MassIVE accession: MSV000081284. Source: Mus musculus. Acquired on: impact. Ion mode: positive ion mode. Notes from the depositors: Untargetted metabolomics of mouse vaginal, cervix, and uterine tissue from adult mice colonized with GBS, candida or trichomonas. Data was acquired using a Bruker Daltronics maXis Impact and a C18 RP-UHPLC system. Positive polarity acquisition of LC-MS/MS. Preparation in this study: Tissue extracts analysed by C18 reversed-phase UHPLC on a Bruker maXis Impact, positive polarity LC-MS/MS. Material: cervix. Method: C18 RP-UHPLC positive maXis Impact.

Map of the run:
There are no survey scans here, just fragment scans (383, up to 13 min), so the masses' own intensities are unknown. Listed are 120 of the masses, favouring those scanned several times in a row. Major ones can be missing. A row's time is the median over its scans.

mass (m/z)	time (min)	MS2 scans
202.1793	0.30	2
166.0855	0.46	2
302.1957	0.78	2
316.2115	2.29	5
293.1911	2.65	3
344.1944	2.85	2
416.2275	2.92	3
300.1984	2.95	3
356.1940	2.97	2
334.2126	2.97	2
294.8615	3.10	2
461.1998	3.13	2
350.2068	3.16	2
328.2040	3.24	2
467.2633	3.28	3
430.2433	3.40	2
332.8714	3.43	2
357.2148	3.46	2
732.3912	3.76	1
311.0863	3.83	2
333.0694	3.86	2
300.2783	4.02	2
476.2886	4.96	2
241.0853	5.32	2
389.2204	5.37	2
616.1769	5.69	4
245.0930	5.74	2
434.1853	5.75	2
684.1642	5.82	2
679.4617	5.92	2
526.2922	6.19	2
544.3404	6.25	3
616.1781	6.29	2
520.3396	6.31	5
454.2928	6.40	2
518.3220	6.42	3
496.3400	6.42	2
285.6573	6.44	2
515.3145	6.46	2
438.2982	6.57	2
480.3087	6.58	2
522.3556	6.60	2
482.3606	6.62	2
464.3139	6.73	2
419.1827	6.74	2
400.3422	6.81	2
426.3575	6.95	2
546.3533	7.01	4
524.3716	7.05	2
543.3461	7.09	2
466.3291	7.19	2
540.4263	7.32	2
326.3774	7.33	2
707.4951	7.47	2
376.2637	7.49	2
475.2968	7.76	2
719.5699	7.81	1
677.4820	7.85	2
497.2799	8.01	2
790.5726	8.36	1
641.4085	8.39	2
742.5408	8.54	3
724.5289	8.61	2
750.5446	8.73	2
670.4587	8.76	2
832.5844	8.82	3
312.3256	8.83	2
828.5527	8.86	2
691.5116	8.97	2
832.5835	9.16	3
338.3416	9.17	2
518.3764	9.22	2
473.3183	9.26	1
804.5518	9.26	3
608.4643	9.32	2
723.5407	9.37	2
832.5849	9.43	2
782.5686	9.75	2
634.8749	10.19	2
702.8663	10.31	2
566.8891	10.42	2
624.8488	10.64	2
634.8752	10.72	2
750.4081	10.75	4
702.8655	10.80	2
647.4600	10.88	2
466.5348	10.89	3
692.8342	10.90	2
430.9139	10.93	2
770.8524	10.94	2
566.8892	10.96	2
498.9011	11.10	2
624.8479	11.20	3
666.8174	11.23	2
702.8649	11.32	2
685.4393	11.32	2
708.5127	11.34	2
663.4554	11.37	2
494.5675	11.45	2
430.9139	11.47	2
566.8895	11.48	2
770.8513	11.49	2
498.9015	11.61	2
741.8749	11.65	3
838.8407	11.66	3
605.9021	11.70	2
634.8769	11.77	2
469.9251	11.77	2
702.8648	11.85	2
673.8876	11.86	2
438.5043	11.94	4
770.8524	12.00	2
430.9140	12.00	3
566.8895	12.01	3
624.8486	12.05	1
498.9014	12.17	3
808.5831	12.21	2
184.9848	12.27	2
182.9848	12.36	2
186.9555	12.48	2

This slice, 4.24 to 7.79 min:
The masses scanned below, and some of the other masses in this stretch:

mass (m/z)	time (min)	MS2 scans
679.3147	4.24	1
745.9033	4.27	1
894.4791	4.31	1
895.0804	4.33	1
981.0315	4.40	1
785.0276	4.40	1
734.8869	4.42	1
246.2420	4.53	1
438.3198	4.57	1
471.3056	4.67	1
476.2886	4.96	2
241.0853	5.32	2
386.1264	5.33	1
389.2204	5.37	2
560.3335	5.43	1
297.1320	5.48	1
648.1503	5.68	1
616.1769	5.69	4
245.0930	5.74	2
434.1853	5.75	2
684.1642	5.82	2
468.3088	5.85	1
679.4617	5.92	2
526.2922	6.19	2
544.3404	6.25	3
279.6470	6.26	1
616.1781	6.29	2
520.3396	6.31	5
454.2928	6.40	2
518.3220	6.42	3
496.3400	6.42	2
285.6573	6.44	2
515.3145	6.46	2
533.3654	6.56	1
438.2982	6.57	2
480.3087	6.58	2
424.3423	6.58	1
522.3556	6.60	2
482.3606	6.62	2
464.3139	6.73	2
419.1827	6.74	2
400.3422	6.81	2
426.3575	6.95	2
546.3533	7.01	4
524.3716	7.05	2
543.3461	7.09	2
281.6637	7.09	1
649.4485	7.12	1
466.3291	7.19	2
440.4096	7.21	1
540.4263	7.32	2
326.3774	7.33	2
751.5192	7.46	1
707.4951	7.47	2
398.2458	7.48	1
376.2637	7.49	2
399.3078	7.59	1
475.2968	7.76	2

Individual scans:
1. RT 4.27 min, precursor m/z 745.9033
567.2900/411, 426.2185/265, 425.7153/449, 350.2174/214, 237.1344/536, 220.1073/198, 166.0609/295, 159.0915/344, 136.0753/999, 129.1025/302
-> Fragments with one fitting formula: 159.0915 C10H11N2+, 129.1025 C6H13N2O+. Formula: undetermined. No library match.

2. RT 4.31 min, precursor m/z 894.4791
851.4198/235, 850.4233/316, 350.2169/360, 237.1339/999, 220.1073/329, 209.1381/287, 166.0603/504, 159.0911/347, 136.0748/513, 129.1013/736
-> Fragments with one fitting formula: 159.0911 C10H11N2+. Formula: undetermined. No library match.

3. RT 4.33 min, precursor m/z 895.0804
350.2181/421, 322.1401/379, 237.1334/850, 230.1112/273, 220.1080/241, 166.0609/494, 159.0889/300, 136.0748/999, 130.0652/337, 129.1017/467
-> Fragments with one fitting formula: 130.0652 C9H8N+. Formula: undetermined. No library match.

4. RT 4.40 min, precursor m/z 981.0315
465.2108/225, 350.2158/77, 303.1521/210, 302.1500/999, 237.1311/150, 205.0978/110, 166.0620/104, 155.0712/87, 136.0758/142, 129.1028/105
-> Fragments with one fitting formula: 136.0758 C8H10NO+, 129.1028 C6H13N2O+. Formula: undetermined. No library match.

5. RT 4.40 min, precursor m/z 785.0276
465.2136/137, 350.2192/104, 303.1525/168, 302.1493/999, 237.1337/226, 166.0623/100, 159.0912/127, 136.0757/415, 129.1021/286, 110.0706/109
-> Fragments with one fitting formula: 159.0912 C10H11N2+, 136.0757 C8H10NO+, 129.1021 C6H13N2O+, 110.0706 C5H8N3+. Formula: undetermined. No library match.

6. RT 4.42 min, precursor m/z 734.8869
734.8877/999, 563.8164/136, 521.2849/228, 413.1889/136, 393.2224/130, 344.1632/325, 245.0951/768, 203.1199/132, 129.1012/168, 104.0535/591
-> Formula: undetermined. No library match.

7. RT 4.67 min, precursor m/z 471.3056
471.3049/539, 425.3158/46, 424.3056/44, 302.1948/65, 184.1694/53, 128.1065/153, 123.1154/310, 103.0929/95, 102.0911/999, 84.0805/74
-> Ion C24H43N2O7+, likely [M+H]+ of C24H42N2O7; structure open. Estimated probability 0.79.
Annotated peaks:
  471.3049 C24H43N2O7+ (precursor)
  302.1948 C15H28NO5+
  184.1694 C11H22NO+
  128.1065 C7H14NO+
  102.0911 C5H12NO+
  84.0805 C5H10N+

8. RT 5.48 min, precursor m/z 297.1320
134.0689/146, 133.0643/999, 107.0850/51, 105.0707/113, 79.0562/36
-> Ion C15H21O6+, likely [M+H]+ of C15H20O6; structure open. Estimated probability 0.92.
Annotated peaks:
  133.0643 C9H9O+
  107.0850 C8H11+

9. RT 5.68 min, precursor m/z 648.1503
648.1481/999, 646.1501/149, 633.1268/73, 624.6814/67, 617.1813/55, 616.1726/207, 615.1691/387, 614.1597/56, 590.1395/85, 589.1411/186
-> Ion C27H25F3N7O7S+; neutral C27H24F3N7O7S, RDBE 18; structure open.
Annotated peaks:
  648.1481 C27H25F3N7O7S+ (precursor)
  633.1268 C26H22F3N7O7S+•
  616.1726 C27H25F3N7O7+ (loss of S)
  615.1691 C27H24F3N7O7+•
  614.1597 C27H23F3N7O7+ (loss of H2S)
  590.1395 C25H23F3N7O5S+ (loss of C2H2O2)
  589.1411 C26H25F2N5O7S+•

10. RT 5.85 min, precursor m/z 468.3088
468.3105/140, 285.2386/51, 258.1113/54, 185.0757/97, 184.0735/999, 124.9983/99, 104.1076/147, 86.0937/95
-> [M+H]+ of LPC 14:0, C22H46NO7P (rule-based lipid annotation). The spectrum gives chain length, not branching or attachment site.
Annotated peaks:
  468.3105 C22H47NO7P+ (precursor)
  184.0735 C5H15NO4P+
  104.1076 C5H14NO+

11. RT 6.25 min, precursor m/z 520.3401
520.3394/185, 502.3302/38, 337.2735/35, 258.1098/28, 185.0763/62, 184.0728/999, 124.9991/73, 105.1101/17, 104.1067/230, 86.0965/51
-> [M+H]+ of LPC 18:2, C26H50NO7P (rule-based lipid annotation). Double-bond position and branching are not determined.
Annotated peaks:
  520.3394 C26H51NO7P+ (precursor)
  184.0728 C5H15NO4P+
  124.9991 C2H6O4P+
  104.1067 C5H14NO+
  86.0965 C5H12N+

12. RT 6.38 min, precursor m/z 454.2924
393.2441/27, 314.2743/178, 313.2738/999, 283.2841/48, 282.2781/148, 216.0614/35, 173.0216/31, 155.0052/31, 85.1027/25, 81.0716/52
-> Fragments are those of a lysophosphatidylethanolamine. Mass fits LPE 16:0, C21H44NO7P, as [M+H]+. Branching and the place of the chain on the backbone are not determined.
Annotated peaks:
  313.2738 C19H37O3+
  282.2781 C18H36NO+

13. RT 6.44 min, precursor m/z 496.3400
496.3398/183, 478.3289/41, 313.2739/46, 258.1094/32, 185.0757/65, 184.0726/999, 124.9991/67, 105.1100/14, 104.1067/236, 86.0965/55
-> [M+H]+ of LPC 16:0, C24H50NO7P (rule-based lipid annotation).
Annotated peaks:
  496.3398 C24H51NO7P+ (precursor)
  478.3289 C24H49NO6P+ (loss of H2O)
  313.2739 C19H37O3+
  184.0726 C5H15NO4P+
  124.9991 C2H6O4P+
  104.1067 C5H14NO+
  86.0965 C5H12N+

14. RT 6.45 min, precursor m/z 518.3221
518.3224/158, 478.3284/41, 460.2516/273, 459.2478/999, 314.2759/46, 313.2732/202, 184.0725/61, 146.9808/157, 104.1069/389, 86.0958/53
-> Elutes with scan 13, and together they fit one molecule, C24H50NO7P, as [M+H]+ there and [M+Na]+ here. Tentative: LPC 16:0 (C24H50NO7P, [M+Na]+). Compound class: lysophosphatidylcholine.
Annotated peaks:
  518.3224 C24H50NNaO7P+ (precursor)
  459.2478 C21H41NaO7P+ (loss of C3H9N)
  313.2732 C19H37O3+
  146.9808 C2H5NaO4P+
  104.1069 C5H14NO+
  86.0958 C5H12N+

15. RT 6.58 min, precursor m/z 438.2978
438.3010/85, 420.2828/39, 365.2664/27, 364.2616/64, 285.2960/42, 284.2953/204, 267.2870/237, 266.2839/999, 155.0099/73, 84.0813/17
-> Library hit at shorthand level: LPE O-16:1 | C21H44NO6P | [M+H]+. Belongs to ether lysophosphatidylethanolamine.
Annotated peaks:
  438.3010 C21H45NO6P+ (precursor)
  364.2616 C18H39NO4P+ (loss of C3H6O2)
  284.2953 C18H38NO+
  266.2839 C18H36N+
  155.0099 C3H8O5P+
  84.0813 C5H10N+

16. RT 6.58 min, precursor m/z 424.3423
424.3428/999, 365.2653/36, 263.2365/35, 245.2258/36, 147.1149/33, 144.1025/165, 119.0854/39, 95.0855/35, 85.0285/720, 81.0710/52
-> Level 3: CAR 18:2 | C25H45NO4 | [M+H]+.
Annotated peaks:
  424.3428 C25H46NO4+ (precursor)
  263.2365 C18H31O+
  245.2258 C18H29+
  144.1025 C7H14NO2+
  119.0854 C9H11+
  95.0855 C7H11+
  85.0285 C4H5O2+

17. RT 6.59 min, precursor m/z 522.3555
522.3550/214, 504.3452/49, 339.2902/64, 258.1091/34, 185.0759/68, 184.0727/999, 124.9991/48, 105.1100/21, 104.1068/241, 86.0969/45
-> Fragments are those of a lysophosphatidylcholine. Mass fits LPC 18:1, C26H52NO7P, as [M+H]+. The chain is known only by its carbons and double bonds.
Annotated peaks:
  522.3550 C26H53NO7P+ (precursor)
  504.3452 C26H51NO6P+ (loss of H2O)
  339.2902 C21H39O3+
  184.0727 C5H15NO4P+
  124.9991 C2H6O4P+
  104.1068 C5H14NO+
  86.0969 C5H12N+

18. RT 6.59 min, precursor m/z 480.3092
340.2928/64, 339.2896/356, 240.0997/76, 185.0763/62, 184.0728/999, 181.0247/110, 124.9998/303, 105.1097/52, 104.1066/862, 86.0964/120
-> Ion formula C23H47NO7P+; adduct and structure open. Estimated probability 1.00. Class: Glycerophospholipids.
Annotated peaks:
  339.2896 C21H39O3+
  240.0997 C8H19NO5P+
  184.0728 C5H15NO4P+
  181.0247 C5H10O5P+
  124.9998 C2H6O4P+
  104.1066 C5H14NO+
  86.0964 C5H12N+

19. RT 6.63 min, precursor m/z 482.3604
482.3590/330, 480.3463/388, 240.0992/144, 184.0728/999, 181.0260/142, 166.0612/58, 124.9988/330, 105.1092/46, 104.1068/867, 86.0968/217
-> C24H52NO6P, [M+H]+: LPC O-16:0 or an isomer (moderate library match). The spectrum gives chain length, not branching or attachment site. Class: ether lysophosphatidylcholine.
Annotated peaks:
  482.3590 C24H53NO6P+ (precursor)
  184.0728 C5H15NO4P+
  124.9988 C2H6O4P+
  104.1068 C5H14NO+
  86.0968 C5H12N+

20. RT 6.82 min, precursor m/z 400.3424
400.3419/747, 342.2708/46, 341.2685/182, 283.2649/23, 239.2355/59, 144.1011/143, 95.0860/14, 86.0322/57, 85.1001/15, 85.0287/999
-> acylcarnitine; CAR 16:0; C23H45NO4; [M+H]+. Branching and the place of the chain on the backbone are not determined.
Annotated peaks:
  400.3419 C23H46NO4+ (precursor)
  341.2685 C20H37O4+ (loss of C3H9N)
  239.2355 C16H31O+
  144.1011 C7H14NO2+
  85.0287 C4H5O2+

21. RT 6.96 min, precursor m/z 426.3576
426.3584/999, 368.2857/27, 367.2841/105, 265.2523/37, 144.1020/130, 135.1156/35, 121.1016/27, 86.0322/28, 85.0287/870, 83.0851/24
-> Lipid: CAR 18:1 (C25H47NO4, [M+H]+). Double-bond position and branching are not determined.
Annotated peaks:
  426.3584 C25H48NO4+ (precursor)
  367.2841 C22H39O4+ (loss of C3H9N)
  265.2523 C18H33O+
  144.1020 C7H14NO2+
  135.1156 C10H15+
  85.0287 C4H5O2+

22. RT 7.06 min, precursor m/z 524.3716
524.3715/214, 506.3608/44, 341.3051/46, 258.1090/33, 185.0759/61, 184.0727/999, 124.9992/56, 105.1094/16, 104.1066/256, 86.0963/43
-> Lipid: LPC 18:0 (C26H54NO7P, [M+H]+).
Annotated peaks:
  524.3715 C26H55NO7P+ (precursor)
  506.3608 C26H53NO6P+ (loss of H2O)
  341.3051 C21H41O3+
  184.0727 C5H15NO4P+
  124.9992 C2H6O4P+
  104.1066 C5H14NO+
  86.0963 C5H12N+

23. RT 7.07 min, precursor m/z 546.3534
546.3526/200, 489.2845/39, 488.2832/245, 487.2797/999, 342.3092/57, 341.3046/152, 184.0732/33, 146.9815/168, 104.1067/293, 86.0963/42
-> Comes out with scan 22, and together they fit one molecule, C26H54NO7P, as [M+H]+ there and [M+Na]+ here. LPC 18:0, C26H54NO7P, [M+Na]+ (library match). Branching and the place of the chain on the backbone are not determined. (lysophosphatidylcholine).
Annotated peaks:
  546.3526 C26H54NNaO7P+ (precursor)
  487.2797 C23H45NaO7P+ (loss of C3H9N)
  341.3046 C21H41O3+
  146.9815 C2H5NaO4P+
  104.1067 C5H14NO+
  86.0963 C5H12N+

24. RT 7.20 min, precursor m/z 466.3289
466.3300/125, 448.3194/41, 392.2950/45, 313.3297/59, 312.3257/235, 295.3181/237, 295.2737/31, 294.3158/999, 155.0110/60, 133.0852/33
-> Ion C23H49NO6P+, likely [M+H]+ of C23H48NO6P; structure open. Estimated probability 0.98. Class: Glycerophospholipids.
Annotated peaks:
  466.3300 C23H49NO6P+ (precursor)
  448.3194 C23H47NO5P+ (loss of H2O)
  312.3257 C20H42NO+
  294.3158 C20H40N+
  155.0110 C3H8O5P+
Chance of each structure for C23H48NO6P [M+H]+:
  CCCCCCCCC=CCCCCCCCCNCCOP(=O)(O)OCC(O)CO (in silico), p=0.09
  something else, p=0.91

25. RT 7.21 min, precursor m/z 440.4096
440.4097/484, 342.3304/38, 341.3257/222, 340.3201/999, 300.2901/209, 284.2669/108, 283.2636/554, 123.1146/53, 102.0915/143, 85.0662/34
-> Ion C27H54NO3+, likely [M+H]+ of C27H53NO3; structure open. Estimated probability 0.94.
Annotated peaks:
  440.4097 C27H54NO3+ (precursor)
  340.3201 C21H42NO2+
  300.2901 C18H38NO2+
  283.2636 C18H35O2+
  102.0915 C5H12NO+
Chance of each structure for C27H53NO3 [M+H]+:
  CCCCCCCCCCCCCCCC(=O)OCCN1C(C)(C)CC(O)CC1(C)C (in silico), p=0.20
  something else, p=0.80

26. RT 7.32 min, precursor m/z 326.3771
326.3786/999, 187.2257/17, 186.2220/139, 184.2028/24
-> [M]+ of C22H48N: Didecyl-dimethylammonium, CCCCCCCCCC[N+](C)(C)CCCCCCCCCC, or an isomer much like it. Estimated probability 0.96. Class: Organonitrogen compounds.
Annotated peaks:
  326.3786 C22H48N+ (precursor)
  186.2220 C12H28N+

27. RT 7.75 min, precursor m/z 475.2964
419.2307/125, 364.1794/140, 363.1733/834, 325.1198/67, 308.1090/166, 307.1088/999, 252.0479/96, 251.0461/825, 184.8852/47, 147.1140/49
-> Ion C28H44O4P+, likely [M+H]+ of C28H43O4P; structure open. Estimated probability 0.90. Class: Organic phosphoric acids and derivatives.
Annotated peaks:
  307.1088 C16H20O4P+
  251.0461 C12H12O4P+

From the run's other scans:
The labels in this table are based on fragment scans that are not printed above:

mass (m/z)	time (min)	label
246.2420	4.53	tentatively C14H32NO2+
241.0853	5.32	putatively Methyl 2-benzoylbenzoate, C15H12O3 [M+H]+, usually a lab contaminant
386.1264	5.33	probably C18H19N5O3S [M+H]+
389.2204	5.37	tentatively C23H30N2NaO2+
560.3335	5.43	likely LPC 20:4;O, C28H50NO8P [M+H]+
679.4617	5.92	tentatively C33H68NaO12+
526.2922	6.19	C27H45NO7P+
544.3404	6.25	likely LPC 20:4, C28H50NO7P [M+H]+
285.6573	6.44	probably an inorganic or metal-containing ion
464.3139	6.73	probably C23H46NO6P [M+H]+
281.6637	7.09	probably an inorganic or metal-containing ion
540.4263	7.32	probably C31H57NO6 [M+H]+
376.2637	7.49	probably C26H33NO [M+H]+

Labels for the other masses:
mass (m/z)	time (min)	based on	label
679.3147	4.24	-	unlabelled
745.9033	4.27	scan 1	unlabelled
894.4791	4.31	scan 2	unlabelled
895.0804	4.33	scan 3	unlabelled
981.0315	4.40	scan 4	unlabelled
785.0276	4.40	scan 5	unlabelled
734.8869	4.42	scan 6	unlabelled
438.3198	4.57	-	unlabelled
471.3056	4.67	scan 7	probably C24H42N2O7 [M+H]+
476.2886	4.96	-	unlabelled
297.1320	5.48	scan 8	probably C15H20O6 [M+H]+
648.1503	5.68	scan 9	C27H25F3N7O7S+
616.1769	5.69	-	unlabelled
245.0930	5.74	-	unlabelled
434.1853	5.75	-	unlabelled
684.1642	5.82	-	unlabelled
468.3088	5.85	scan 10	LPC 14:0, C22H46NO7P [M+H]+
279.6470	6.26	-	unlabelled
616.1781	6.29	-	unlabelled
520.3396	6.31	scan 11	LPC 18:2, C26H50NO7P [M+H]+
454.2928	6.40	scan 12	LPE 16:0, C21H44NO7P [M+H]+
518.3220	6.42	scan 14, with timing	probably [M+Na]+ of the molecule that gives 496.3400 (LPC 16:0)
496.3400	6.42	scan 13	LPC 16:0, C24H50NO7P [M+H]+
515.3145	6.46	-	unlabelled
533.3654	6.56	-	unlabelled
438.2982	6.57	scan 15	putatively LPE O-16:1, C21H44NO6P [M+H]+
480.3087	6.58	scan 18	C23H47NO7P+
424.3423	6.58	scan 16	CAR 18:2, C25H45NO4 [M+H]+
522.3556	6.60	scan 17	LPC 18:1, C26H52NO7P [M+H]+
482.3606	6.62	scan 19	tentatively LPC O-16:0 or an isomer, C24H52NO6P [M+H]+
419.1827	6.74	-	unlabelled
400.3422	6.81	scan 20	CAR 16:0, C23H45NO4 [M+H]+
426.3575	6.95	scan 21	CAR 18:1, C25H47NO4 [M+H]+
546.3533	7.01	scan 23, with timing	probably [M+Na]+ of the molecule that gives 524.3716 (LPC 18:0)
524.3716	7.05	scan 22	LPC 18:0, C26H54NO7P [M+H]+
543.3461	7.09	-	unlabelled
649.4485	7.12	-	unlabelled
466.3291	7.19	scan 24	probably C23H48NO6P [M+H]+
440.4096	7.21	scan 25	probably C27H53NO3 [M+H]+
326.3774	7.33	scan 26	Didecyl-dimethylammonium or an isomer, C22H48N [M]+, usually a lab contaminant
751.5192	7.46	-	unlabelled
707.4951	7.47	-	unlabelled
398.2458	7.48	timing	probably [M+Na]+ of the molecule that gives 376.2637 (C26H33NO)
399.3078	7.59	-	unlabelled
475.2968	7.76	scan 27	probably C28H43O4P [M+H]+

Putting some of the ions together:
- At 6.42 min, 2 masses probably come from one molecule, LPC 16:0 (C24H50NO7P): 496.3400 [M+H]+ and 518.3220 [M+Na]+.
- At 7.05 min, 2 masses probably come from one molecule, LPC 18:0 (C26H54NO7P): 524.3716 [M+H]+ and 546.3533 [M+Na]+.
- At 7.49 min, 2 masses probably come from one molecule, C26H33NO: 376.2637 [M+H]+ and 398.2458 [M+Na]+.